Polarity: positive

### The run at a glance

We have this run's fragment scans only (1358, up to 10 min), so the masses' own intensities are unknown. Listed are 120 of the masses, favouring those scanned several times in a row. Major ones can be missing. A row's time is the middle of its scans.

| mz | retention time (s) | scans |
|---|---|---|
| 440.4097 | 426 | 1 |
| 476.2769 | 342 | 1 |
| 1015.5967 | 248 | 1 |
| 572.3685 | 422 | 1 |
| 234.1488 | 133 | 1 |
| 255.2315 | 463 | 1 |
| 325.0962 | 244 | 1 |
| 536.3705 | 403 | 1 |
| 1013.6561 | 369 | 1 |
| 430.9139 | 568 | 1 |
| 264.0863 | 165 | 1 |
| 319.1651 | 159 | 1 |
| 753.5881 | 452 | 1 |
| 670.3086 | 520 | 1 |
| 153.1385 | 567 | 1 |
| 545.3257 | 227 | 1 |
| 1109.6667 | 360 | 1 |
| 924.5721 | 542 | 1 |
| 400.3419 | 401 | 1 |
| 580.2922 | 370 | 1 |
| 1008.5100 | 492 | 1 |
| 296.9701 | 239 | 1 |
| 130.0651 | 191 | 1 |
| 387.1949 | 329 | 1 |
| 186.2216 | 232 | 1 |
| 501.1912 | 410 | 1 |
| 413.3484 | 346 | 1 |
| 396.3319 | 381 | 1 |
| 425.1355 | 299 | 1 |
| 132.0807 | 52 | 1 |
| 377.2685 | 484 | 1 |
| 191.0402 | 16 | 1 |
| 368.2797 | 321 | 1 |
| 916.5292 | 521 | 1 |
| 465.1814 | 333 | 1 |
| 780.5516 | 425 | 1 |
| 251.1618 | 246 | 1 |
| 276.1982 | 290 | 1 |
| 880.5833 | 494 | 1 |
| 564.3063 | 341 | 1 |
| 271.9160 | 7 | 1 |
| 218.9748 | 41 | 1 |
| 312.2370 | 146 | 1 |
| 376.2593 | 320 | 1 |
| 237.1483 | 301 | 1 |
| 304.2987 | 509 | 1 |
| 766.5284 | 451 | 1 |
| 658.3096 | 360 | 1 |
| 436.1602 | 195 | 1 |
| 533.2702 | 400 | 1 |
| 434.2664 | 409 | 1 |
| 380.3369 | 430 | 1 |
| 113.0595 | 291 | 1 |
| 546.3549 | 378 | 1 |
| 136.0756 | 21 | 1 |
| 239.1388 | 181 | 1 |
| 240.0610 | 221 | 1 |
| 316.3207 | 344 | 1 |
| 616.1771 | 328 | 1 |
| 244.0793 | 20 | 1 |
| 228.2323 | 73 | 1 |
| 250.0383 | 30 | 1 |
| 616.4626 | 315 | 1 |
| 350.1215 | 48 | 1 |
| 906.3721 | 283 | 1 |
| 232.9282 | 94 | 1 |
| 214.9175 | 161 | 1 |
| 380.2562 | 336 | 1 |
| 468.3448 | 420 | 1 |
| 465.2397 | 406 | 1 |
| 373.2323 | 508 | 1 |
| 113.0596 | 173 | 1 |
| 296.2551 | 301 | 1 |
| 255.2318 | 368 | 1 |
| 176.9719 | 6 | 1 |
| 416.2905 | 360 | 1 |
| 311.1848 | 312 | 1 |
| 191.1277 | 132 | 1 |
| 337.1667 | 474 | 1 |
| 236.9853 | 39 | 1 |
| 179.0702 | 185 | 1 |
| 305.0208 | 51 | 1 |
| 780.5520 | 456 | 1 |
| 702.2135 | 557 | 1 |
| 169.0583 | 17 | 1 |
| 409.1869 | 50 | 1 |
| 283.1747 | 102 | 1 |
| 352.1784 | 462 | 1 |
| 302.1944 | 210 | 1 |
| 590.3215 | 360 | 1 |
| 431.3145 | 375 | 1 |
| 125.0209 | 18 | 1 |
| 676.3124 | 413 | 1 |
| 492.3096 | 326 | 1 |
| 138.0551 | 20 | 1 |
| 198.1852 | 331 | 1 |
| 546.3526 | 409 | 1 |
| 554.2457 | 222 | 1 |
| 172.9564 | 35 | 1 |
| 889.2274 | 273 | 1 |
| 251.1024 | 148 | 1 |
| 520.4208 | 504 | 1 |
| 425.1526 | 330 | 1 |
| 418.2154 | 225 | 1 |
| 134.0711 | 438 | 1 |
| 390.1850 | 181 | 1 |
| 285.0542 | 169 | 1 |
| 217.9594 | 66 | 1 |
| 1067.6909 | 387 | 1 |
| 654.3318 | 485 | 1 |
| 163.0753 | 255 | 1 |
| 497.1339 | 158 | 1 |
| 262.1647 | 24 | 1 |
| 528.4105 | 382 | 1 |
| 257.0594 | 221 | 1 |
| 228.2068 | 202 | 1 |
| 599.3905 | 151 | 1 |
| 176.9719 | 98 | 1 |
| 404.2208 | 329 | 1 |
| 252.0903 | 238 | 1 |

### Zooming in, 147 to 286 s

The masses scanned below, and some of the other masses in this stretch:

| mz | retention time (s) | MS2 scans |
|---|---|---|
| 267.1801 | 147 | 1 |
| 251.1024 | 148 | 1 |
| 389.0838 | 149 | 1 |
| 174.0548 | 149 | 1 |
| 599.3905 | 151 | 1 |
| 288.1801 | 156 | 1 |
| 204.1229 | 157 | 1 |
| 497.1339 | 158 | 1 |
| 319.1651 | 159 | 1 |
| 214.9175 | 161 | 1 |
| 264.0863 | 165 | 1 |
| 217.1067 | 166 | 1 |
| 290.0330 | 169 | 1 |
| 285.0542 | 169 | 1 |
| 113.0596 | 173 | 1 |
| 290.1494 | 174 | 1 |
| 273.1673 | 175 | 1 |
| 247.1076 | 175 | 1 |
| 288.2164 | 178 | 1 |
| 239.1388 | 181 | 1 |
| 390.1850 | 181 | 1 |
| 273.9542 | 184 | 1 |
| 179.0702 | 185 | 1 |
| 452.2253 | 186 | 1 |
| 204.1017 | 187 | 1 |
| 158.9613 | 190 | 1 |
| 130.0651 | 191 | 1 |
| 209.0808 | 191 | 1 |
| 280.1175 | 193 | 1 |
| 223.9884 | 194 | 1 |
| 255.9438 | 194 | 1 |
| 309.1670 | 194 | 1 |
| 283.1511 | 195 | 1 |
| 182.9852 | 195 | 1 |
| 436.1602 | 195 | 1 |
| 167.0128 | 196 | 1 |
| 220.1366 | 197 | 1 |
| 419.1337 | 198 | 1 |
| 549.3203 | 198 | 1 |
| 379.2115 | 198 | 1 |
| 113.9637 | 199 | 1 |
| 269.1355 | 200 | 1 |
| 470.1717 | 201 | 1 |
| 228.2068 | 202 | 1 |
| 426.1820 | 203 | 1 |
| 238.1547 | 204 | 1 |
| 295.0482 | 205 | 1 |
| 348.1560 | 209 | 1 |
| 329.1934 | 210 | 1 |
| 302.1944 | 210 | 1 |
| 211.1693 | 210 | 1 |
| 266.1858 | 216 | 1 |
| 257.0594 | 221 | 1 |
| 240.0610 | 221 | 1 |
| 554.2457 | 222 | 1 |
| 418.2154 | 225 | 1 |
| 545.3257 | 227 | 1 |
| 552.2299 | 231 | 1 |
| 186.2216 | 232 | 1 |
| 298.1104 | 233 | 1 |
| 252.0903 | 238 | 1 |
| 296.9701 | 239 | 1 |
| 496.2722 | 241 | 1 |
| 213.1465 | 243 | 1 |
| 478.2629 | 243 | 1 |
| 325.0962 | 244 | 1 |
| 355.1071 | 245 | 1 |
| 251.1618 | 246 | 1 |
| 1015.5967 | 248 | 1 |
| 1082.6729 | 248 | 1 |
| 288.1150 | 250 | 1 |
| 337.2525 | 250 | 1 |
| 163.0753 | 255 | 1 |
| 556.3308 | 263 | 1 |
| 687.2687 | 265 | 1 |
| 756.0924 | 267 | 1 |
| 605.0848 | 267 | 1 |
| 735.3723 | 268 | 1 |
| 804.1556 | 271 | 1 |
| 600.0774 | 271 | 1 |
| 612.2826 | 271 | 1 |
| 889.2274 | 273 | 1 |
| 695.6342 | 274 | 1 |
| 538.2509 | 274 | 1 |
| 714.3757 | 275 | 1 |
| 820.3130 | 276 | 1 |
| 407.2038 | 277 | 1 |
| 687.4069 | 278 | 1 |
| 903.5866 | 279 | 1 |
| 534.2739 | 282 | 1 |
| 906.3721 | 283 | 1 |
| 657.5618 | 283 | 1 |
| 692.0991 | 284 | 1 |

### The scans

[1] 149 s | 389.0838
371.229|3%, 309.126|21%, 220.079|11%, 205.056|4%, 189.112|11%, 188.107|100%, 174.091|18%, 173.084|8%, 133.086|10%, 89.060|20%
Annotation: Best ion formula, uncertain: C17H18NaO9+. This ion alone may not settle the call. Much of the strong signal is not assigned to this ion.

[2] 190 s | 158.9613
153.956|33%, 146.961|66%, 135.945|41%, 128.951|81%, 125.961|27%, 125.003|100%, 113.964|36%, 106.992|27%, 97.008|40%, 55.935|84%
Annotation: Reads as salt cluster ion. Confidence 0.80.

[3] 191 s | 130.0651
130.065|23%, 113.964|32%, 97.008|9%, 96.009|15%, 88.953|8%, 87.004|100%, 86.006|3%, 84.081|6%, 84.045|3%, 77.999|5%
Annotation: Composition C9H8N+; not identified further. Possibly formed in the source. Much of the strong signal is not assigned to this ion.

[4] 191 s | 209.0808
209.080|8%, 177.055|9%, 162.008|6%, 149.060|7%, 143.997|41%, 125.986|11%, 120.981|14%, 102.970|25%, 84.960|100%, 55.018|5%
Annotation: Best ion formula, uncertain: C11H13O4+. This spectrum alone may not be enough to confirm it. Much of the strong signal is not assigned to this ion.

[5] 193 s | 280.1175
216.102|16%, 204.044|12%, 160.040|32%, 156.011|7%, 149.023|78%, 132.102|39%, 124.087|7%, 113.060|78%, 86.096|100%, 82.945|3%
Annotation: Tentatively 2-[[(1S)-1-carboxy-3-methylbutyl]carbamoyl]benzoic acid, CC(C)CC(NC(=O)c1ccccc1C(=O)O)C(=O)O or a related isomer (C14H17NO5, [M+H]+). Confidence 0.62.
Peak formulas, by exact mass:
  86.096 C5H12N+
  113.060 C6H9O2+
  132.102 C6H14NO2+
  149.023 C8H5O3+
  160.040 C9H6NO2+
  216.102 C13H14NO2+ (loss of CH2O2 + H2O)

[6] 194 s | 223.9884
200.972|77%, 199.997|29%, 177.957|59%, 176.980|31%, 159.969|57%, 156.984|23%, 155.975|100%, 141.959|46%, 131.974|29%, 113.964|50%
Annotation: Reads as inorganic or metal-containing ion. Confidence 0.80.

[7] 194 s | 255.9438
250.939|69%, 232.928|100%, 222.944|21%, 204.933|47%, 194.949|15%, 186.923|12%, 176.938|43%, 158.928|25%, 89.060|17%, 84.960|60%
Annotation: Reads as inorganic or metal-containing ion. Confidence 0.80.

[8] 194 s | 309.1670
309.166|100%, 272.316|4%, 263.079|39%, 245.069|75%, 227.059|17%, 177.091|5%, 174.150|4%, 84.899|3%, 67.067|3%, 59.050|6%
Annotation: Best ion formula, uncertain: C15H26NaO5+. This ion alone may not settle the call. Much of the strong signal is not assigned to this ion.

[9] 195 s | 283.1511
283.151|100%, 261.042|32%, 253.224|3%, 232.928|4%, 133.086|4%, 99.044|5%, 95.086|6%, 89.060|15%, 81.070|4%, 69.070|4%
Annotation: Best ion formula, uncertain: C13H24NaO5+. This spectrum alone may not be enough to confirm it.

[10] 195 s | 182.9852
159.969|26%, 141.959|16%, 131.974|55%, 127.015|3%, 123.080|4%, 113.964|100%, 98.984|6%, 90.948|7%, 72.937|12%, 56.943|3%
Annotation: Reads as inorganic or metal-containing ion. Confidence 0.80.

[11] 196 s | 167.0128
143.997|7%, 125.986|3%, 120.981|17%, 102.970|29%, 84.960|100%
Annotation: Reads as inorganic or metal-containing ion. Confidence 0.80.

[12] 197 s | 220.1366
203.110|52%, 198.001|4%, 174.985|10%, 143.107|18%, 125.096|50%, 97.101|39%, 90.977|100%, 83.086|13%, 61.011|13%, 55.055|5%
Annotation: Composition C10H22NO2S+; not identified further. Confidence 0.96.
Peak formulas, by exact mass:
  55.055 C4H7+
  61.011 C2H5S+
  83.086 C6H11+
  97.101 C7H13+
  125.096 C8H13O+
  143.107 C8H15O2+ (loss of C2H7NS)
  203.110 C10H19O2S+ (loss of NH3)

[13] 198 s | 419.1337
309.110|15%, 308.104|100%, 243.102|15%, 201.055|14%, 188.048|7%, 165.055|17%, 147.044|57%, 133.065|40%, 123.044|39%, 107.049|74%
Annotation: Ion C21H23O9+, likely [M+H]+ of C21H22O9; structure open. Confidence 0.87.
Peak formulas, by exact mass:
  107.049 C7H7O+
  123.044 C7H7O2+
  133.065 C9H9O+
  147.044 C9H7O2+
  165.055 C9H9O3+
  201.055 C12H9O3+
  243.102 C15H15O3+
  308.104 C19H16O4+•
Structure candidates for C21H22O9 [M+H]+, most likely first:
  48% Equol 7-O-glucuronide, O=C(O)C1OC(Oc2ccc3c(c2)OCC(c2ccc(O)cc2)C3)C(O)C(O)C1O
  11% Equol 4'-O-glucuronide, O=C(O)C1OC(Oc2ccc(C3COc4cc(O)ccc4C3)cc2)C(O)C(O)C1O
  41% something else

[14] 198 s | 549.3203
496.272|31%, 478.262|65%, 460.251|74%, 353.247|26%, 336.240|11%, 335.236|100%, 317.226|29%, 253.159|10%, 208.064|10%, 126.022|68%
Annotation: Best ion formula, uncertain: C26H49N2O8S+. Confidence 0.71. Likely class: Steroids and steroid derivatives. This scan alone may not settle the call.
Peak formulas, by exact mass:
  126.022 C2H8NO3S+
  208.064 C7H14NO4S+
  317.226 C16H33N2O2S+
  460.251 C26H38NO4S+
  478.262 C26H40NO5S+
  496.272 C26H42NO6S+ (loss of 2 H2O + NH3)

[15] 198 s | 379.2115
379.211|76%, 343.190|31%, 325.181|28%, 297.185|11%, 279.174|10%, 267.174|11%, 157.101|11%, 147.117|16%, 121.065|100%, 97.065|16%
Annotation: Ion C21H31O6+, likely [M+H]+ of C21H30O6; structure open. Confidence 0.81.
Peak formulas, by exact mass:
  97.065 C6H9O+
  121.065 C8H9O+
  147.117 C11H15+
  157.101 C12H13+
  267.174 C19H23O+
  279.174 C20H23O+
  297.185 C20H25O2+
  325.181 C21H25O3+ (loss of 3 H2O)
  343.190 C21H27O4+ (loss of 2 H2O)
  379.211 precursor
Structure candidates for C21H30O6 [M+H]+, most likely first:
  21% CC12CCC(=O)C=C1CCC1C2C(O)CC2(C)C1CCC2(O)C(=O)C(O)O
  13% 18-hydroxycortisol, CC12CCC(=O)C=C1CCC1C2C(O)CC2(CO)C1CCC2(O)C(=O)CO
  8% CC12CCC(=O)CC1=CCC1C2C(O)CC2(C)C1CC(O)C2(O)C(=O)CO
  7% CC12CCC(=O)C=C1CCC1C2C(O)CC2(C)C(O)(C(=O)CO)CCC12O
  5% CC12CCC(=O)C=C1CCC1C2C(O)(O)CC2(C)C1CCC2(O)C(=O)CO
  46% something else

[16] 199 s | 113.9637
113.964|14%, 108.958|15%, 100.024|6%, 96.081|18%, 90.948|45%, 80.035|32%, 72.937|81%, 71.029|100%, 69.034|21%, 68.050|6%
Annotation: Probably not a sample metabolite as such: iron adduct ion, FeC2H4NO+. This scan alone may not settle the call. Confidence 0.95.

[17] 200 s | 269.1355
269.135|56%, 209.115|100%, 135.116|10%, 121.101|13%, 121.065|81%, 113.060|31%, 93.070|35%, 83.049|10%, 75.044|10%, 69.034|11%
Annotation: Ion C12H22NaO5+, likely [M+Na]+ of C12H22O5; structure open. This ion alone may not settle the call. Confidence 0.79.
Peak formulas, by exact mass:
  69.034 C4H5O+
  75.044 C3H7O2+
  83.049 C5H7O+
  93.070 C7H9+
  113.060 C6H9O2+
  121.065 C8H9O+
  121.101 C9H13+
  135.116 C10H15+
  209.115 C10H18NaO3+ (loss of C2H4O2)
  269.135 precursor

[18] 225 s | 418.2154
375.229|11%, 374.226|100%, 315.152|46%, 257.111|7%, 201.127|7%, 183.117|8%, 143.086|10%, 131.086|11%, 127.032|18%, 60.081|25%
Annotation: Mass differences fit CO2 to 374.226. Ranked ion formulas (unconfirmed): C22H32N3O3S+ 0.57. If right, neutral C22H31N3O3S, [M+H]+. If C22H32N3O3S+: assigned product ions: 374.226 C21H32N3OS+, 315.152 C18H23N2OS+, 257.111 C15H17N2S+, 201.127 C14H17O+, 183.117 C14H15+, 143.086 C11H11+, 131.086 C10H11+, 127.032 C5H7N2S+, 60.081 C3H10N+.

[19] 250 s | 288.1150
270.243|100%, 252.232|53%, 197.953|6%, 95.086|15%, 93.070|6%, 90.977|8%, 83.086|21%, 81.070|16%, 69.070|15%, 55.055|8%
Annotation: Fragments with one fitting formula: 95.086 C7H11+, 93.070 C7H9+, 83.086 C6H11+, 81.070 C6H9+, 69.070 C5H9+, 55.055 C4H7+.

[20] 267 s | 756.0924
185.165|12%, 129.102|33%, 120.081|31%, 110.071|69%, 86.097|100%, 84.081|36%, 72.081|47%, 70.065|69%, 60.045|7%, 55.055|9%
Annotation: Fragments with one fitting formula: 129.102 C6H13N2O+, 120.081 C8H10N+, 110.071 C5H8N3+, 86.097 C5H12N+, 84.081 C5H10N+, 72.081 C4H10N+, 70.065 C4H8N+, 60.045 C2H6NO+, 55.055 C4H7+. Often a marker: 120.081 (phenylalanine immonium), 110.071 (histidine immonium), 86.097 (leucine or isoleucine immonium); isomers are possible.

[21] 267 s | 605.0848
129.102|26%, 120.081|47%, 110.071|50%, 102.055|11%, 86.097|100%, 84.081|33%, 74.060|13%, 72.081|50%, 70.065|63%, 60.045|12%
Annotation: Fragments with one fitting formula: 129.102 C6H13N2O+, 120.081 C8H10N+, 110.071 C5H8N3+, 102.055 C4H8NO2+, 86.097 C5H12N+, 84.081 C5H10N+, 74.060 C3H8NO+, 72.081 C4H10N+, 70.065 C4H8N+, 60.045 C2H6NO+. Often a marker: 120.081 (phenylalanine immonium), 110.071 (histidine immonium), 86.097 (leucine or isoleucine immonium); isomers are possible.

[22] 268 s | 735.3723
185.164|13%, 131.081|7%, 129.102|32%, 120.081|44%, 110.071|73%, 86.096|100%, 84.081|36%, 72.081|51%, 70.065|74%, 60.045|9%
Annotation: Fragments with one fitting formula: 131.081 C5H11N2O2+, 129.102 C6H13N2O+, 120.081 C8H10N+, 110.071 C5H8N3+, 86.096 C5H12N+, 84.081 C5H10N+, 72.081 C4H10N+, 70.065 C4H8N+, 60.045 C2H6NO+. Often a marker: 120.081 (phenylalanine immonium), 110.071 (histidine immonium), 86.096 (leucine or isoleucine immonium); isomers are possible.

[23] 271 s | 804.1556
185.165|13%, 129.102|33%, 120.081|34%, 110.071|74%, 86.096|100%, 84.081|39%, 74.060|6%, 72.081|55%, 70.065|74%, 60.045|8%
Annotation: Fragments with one fitting formula: 129.102 C6H13N2O+, 120.081 C8H10N+, 110.071 C5H8N3+, 86.096 C5H12N+, 84.081 C5H10N+, 74.060 C3H8NO+, 72.081 C4H10N+, 70.065 C4H8N+, 60.045 C2H6NO+. Often a marker: 120.081 (phenylalanine immonium), 110.071 (histidine immonium), 86.096 (leucine or isoleucine immonium); isomers are possible.

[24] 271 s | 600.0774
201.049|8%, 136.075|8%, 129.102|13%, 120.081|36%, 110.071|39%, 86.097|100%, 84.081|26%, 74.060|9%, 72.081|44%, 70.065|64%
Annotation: Fragments with one fitting formula: 129.102 C6H13N2O+, 120.081 C8H10N+, 110.071 C5H8N3+, 86.097 C5H12N+, 84.081 C5H10N+, 74.060 C3H8NO+, 72.081 C4H10N+, 70.065 C4H8N+. Often a marker: 120.081 (phenylalanine immonium), 110.071 (histidine immonium), 86.097 (leucine or isoleucine immonium); isomers are possible.

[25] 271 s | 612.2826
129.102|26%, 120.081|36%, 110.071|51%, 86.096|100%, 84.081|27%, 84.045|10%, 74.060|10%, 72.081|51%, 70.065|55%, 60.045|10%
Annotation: Fragments with one fitting formula: 129.102 C6H13N2O+, 120.081 C8H10N+, 110.071 C5H8N3+, 86.096 C5H12N+, 84.081 C5H10N+, 84.045 C4H6NO+, 74.060 C3H8NO+, 72.081 C4H10N+, 70.065 C4H8N+, 60.045 C2H6NO+. Often a marker: 120.081 (phenylalanine immonium), 110.071 (histidine immonium), 86.096 (leucine or isoleucine immonium); isomers are possible. Ranked ion formulas (unconfirmed): C22H42N7O13+ 0.10.

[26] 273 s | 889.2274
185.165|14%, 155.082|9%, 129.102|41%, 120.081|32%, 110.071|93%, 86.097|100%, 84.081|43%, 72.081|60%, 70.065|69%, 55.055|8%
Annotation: Fragments with one fitting formula: 155.082 C7H11N2O2+, 129.102 C6H13N2O+, 120.081 C8H10N+, 110.071 C5H8N3+, 86.097 C5H12N+, 84.081 C5H10N+, 72.081 C4H10N+, 70.065 C4H8N+, 55.055 C4H7+. Often a marker: 120.081 (phenylalanine immonium), 110.071 (histidine immonium), 86.097 (leucine or isoleucine immonium); isomers are possible.

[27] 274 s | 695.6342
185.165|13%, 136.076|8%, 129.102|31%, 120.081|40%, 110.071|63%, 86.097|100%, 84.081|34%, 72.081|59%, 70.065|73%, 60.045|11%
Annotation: Fragments with one fitting formula: 136.076 C8H10NO+, 129.102 C6H13N2O+, 120.081 C8H10N+, 110.071 C5H8N3+, 86.097 C5H12N+, 84.081 C5H10N+, 72.081 C4H10N+, 70.065 C4H8N+, 60.045 C2H6NO+. Often a marker: 120.081 (phenylalanine immonium), 110.071 (histidine immonium), 86.097 (leucine or isoleucine immonium); isomers are possible.

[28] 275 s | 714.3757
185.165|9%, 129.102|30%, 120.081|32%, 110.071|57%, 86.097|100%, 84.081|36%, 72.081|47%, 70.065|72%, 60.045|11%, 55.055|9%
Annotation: Fragments with one fitting formula: 129.102 C6H13N2O+, 120.081 C8H10N+, 110.071 C5H8N3+, 86.097 C5H12N+, 84.081 C5H10N+, 72.081 C4H10N+, 70.065 C4H8N+, 60.045 C2H6NO+, 55.055 C4H7+. Often a marker: 120.081 (phenylalanine immonium), 110.071 (histidine immonium), 86.097 (leucine or isoleucine immonium); isomers are possible.

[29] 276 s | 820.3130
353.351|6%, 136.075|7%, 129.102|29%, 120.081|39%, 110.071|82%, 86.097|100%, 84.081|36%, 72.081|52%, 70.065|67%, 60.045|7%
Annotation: Fragments with one fitting formula: 129.102 C6H13N2O+, 120.081 C8H10N+, 110.071 C5H8N3+, 86.097 C5H12N+, 84.081 C5H10N+, 72.081 C4H10N+, 70.065 C4H8N+, 60.045 C2H6NO+. Often a marker: 120.081 (phenylalanine immonium), 110.071 (histidine immonium), 86.097 (leucine or isoleucine immonium); isomers are possible.

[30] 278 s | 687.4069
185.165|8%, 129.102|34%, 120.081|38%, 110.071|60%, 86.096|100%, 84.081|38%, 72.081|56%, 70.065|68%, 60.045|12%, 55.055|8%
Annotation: Fragments with one fitting formula: 129.102 C6H13N2O+, 120.081 C8H10N+, 110.071 C5H8N3+, 86.096 C5H12N+, 84.081 C5H10N+, 72.081 C4H10N+, 70.065 C4H8N+, 60.045 C2H6NO+, 55.055 C4H7+. Often a marker: 120.081 (phenylalanine immonium), 110.071 (histidine immonium), 86.096 (leucine or isoleucine immonium); isomers are possible.

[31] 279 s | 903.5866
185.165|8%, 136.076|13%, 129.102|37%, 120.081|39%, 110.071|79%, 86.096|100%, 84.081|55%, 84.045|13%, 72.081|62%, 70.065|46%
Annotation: Fragments with one fitting formula: 136.076 C8H10NO+, 129.102 C6H13N2O+, 120.081 C8H10N+, 110.071 C5H8N3+, 86.096 C5H12N+, 84.081 C5H10N+, 84.045 C4H6NO+, 72.081 C4H10N+, 70.065 C4H8N+. Often a marker: 120.081 (phenylalanine immonium), 110.071 (histidine immonium), 86.096 (leucine or isoleucine immonium); isomers are possible.

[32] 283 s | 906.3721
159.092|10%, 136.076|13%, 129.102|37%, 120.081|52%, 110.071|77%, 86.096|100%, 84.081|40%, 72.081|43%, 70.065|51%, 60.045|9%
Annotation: Fragments with one fitting formula: 159.092 C10H11N2+, 136.076 C8H10NO+, 129.102 C6H13N2O+, 120.081 C8H10N+, 110.071 C5H8N3+, 86.096 C5H12N+, 84.081 C5H10N+, 72.081 C4H10N+, 70.065 C4H8N+, 60.045 C2H6NO+. Often a marker: 120.081 (phenylalanine immonium), 110.071 (histidine immonium), 86.096 (leucine or isoleucine immonium); isomers are possible.

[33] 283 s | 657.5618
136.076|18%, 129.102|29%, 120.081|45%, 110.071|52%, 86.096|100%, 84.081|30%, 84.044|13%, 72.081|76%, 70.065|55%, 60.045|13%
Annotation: Fragments with one fitting formula: 136.076 C8H10NO+, 129.102 C6H13N2O+, 120.081 C8H10N+, 110.071 C5H8N3+, 86.096 C5H12N+, 84.081 C5H10N+, 84.044 C4H6NO+, 72.081 C4H10N+, 70.065 C4H8N+, 60.045 C2H6NO+. Often a marker: 136.076 (tyrosine immonium), 120.081 (phenylalanine immonium), 110.071 (histidine immonium); isomers are possible.

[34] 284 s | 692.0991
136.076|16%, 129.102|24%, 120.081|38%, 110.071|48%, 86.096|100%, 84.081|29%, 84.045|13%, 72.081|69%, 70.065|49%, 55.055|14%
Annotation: Fragments with one fitting formula: 136.076 C8H10NO+, 129.102 C6H13N2O+, 120.081 C8H10N+, 110.071 C5H8N3+, 86.096 C5H12N+, 84.081 C5H10N+, 84.045 C4H6NO+, 72.081 C4H10N+, 70.065 C4H8N+, 55.055 C4H7+. Often a marker: 136.076 (tyrosine immonium), 120.081 (phenylalanine immonium), 110.071 (histidine immonium); isomers are possible.

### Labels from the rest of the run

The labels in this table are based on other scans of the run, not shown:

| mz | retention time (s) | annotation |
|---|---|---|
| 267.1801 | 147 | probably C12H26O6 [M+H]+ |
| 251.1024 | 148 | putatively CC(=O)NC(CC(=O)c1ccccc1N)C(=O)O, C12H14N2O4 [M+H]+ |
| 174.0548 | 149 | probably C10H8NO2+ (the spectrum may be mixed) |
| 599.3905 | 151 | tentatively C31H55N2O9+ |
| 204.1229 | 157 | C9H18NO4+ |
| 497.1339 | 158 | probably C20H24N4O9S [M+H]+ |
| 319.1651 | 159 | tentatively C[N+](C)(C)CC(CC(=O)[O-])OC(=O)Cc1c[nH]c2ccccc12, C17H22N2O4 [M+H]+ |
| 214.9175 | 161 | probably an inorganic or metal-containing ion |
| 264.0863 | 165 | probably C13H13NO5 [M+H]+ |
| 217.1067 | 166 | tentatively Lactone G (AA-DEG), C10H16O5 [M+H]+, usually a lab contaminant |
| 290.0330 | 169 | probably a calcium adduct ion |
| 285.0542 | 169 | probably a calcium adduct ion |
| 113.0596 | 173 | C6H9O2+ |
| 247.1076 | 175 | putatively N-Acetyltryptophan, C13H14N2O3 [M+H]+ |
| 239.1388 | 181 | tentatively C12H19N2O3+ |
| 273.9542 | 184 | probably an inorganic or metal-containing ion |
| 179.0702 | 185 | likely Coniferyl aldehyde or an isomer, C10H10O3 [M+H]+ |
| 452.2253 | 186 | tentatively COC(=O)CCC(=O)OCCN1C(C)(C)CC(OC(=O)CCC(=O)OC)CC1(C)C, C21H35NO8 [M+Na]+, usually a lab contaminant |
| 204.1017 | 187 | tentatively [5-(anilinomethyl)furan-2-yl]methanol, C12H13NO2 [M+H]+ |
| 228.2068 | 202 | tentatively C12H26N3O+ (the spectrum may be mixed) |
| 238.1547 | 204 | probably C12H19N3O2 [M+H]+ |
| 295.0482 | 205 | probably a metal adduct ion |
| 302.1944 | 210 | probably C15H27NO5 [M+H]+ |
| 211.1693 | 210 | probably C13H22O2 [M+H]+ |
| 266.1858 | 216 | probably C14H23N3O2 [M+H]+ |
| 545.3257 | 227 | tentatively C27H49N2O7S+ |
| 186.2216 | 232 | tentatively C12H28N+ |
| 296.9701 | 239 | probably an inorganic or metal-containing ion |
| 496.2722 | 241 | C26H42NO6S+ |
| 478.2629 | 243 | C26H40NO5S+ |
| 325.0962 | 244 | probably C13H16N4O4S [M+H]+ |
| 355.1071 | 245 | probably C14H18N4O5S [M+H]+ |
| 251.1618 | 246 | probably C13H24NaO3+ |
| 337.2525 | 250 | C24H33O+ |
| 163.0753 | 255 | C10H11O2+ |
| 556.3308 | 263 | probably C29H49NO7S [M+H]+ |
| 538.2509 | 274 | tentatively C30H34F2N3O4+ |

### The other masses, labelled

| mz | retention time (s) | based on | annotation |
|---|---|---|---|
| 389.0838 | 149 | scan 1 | tentatively C17H18NaO9+ (the spectrum may be mixed) |
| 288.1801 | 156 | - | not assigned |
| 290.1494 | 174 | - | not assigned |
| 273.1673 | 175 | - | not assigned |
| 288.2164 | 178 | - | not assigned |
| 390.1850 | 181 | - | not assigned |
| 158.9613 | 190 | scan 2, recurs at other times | probably a salt cluster ion (perhaps background, or a peak's tail) |
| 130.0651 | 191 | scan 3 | probably C9H8N+ (the spectrum may be mixed) |
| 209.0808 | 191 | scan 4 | tentatively C11H13O4+ (the spectrum may be mixed) |
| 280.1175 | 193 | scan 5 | tentatively 2-[[(1S)-1-carboxy-3-methylbutyl]carbamoyl]benzoic acid or an isomer, C14H17NO5 [M+H]+ |
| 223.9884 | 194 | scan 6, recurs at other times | probably an inorganic or metal-containing ion (perhaps background, or a peak's tail) |
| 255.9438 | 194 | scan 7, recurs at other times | probably an inorganic or metal-containing ion (perhaps background, or a peak's tail) |
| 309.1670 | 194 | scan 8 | tentatively C15H26NaO5+ (the spectrum may be mixed) |
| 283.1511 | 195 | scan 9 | tentatively C13H24NaO5+ |
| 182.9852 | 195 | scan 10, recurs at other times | probably an inorganic or metal-containing ion (perhaps background, or a peak's tail) |
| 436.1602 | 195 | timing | probably [M+NH4]+ of the molecule that gives 419.1337 (C21H22O9) |
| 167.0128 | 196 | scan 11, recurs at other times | probably an inorganic or metal-containing ion (perhaps background, or a peak's tail) |
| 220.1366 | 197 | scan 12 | C10H22NO2S+ |
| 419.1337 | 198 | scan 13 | probably C21H22O9 [M+H]+ |
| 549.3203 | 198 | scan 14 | tentatively C26H49N2O8S+ |
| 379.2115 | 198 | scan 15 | probably C21H30O6 [M+H]+ |
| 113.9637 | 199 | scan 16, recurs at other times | probably an iron adduct ion (perhaps background, or a peak's tail) |
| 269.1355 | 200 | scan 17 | probably C12H22O5 [M+Na]+ |
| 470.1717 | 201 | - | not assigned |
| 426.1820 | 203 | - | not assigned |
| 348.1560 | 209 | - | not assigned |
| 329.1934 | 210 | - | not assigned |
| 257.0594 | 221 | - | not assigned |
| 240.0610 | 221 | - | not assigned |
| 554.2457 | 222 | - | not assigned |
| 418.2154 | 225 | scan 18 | not assigned |
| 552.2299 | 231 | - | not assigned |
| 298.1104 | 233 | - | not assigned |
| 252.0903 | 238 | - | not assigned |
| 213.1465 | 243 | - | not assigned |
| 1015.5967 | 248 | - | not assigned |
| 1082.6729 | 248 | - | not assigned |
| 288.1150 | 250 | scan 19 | not assigned |
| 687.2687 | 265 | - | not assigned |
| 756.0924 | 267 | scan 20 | not assigned |
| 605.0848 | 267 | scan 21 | not assigned |
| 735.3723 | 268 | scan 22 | not assigned |
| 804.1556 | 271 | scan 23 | not assigned |
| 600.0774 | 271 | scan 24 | not assigned |
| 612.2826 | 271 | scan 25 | not assigned |
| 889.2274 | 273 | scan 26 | not assigned |
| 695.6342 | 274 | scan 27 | not assigned |
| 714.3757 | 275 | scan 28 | not assigned |
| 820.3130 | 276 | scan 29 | not assigned |
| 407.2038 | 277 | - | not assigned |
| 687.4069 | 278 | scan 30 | not assigned |
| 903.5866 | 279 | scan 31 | not assigned |
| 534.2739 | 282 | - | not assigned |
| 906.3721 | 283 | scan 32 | not assigned |
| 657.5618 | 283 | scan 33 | not assigned |
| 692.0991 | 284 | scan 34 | not assigned |

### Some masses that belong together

- At 198 s, 2 masses probably come from one molecule, C21H22O9: 419.1337 [M+H]+ and 436.1602 [M+NH4]+.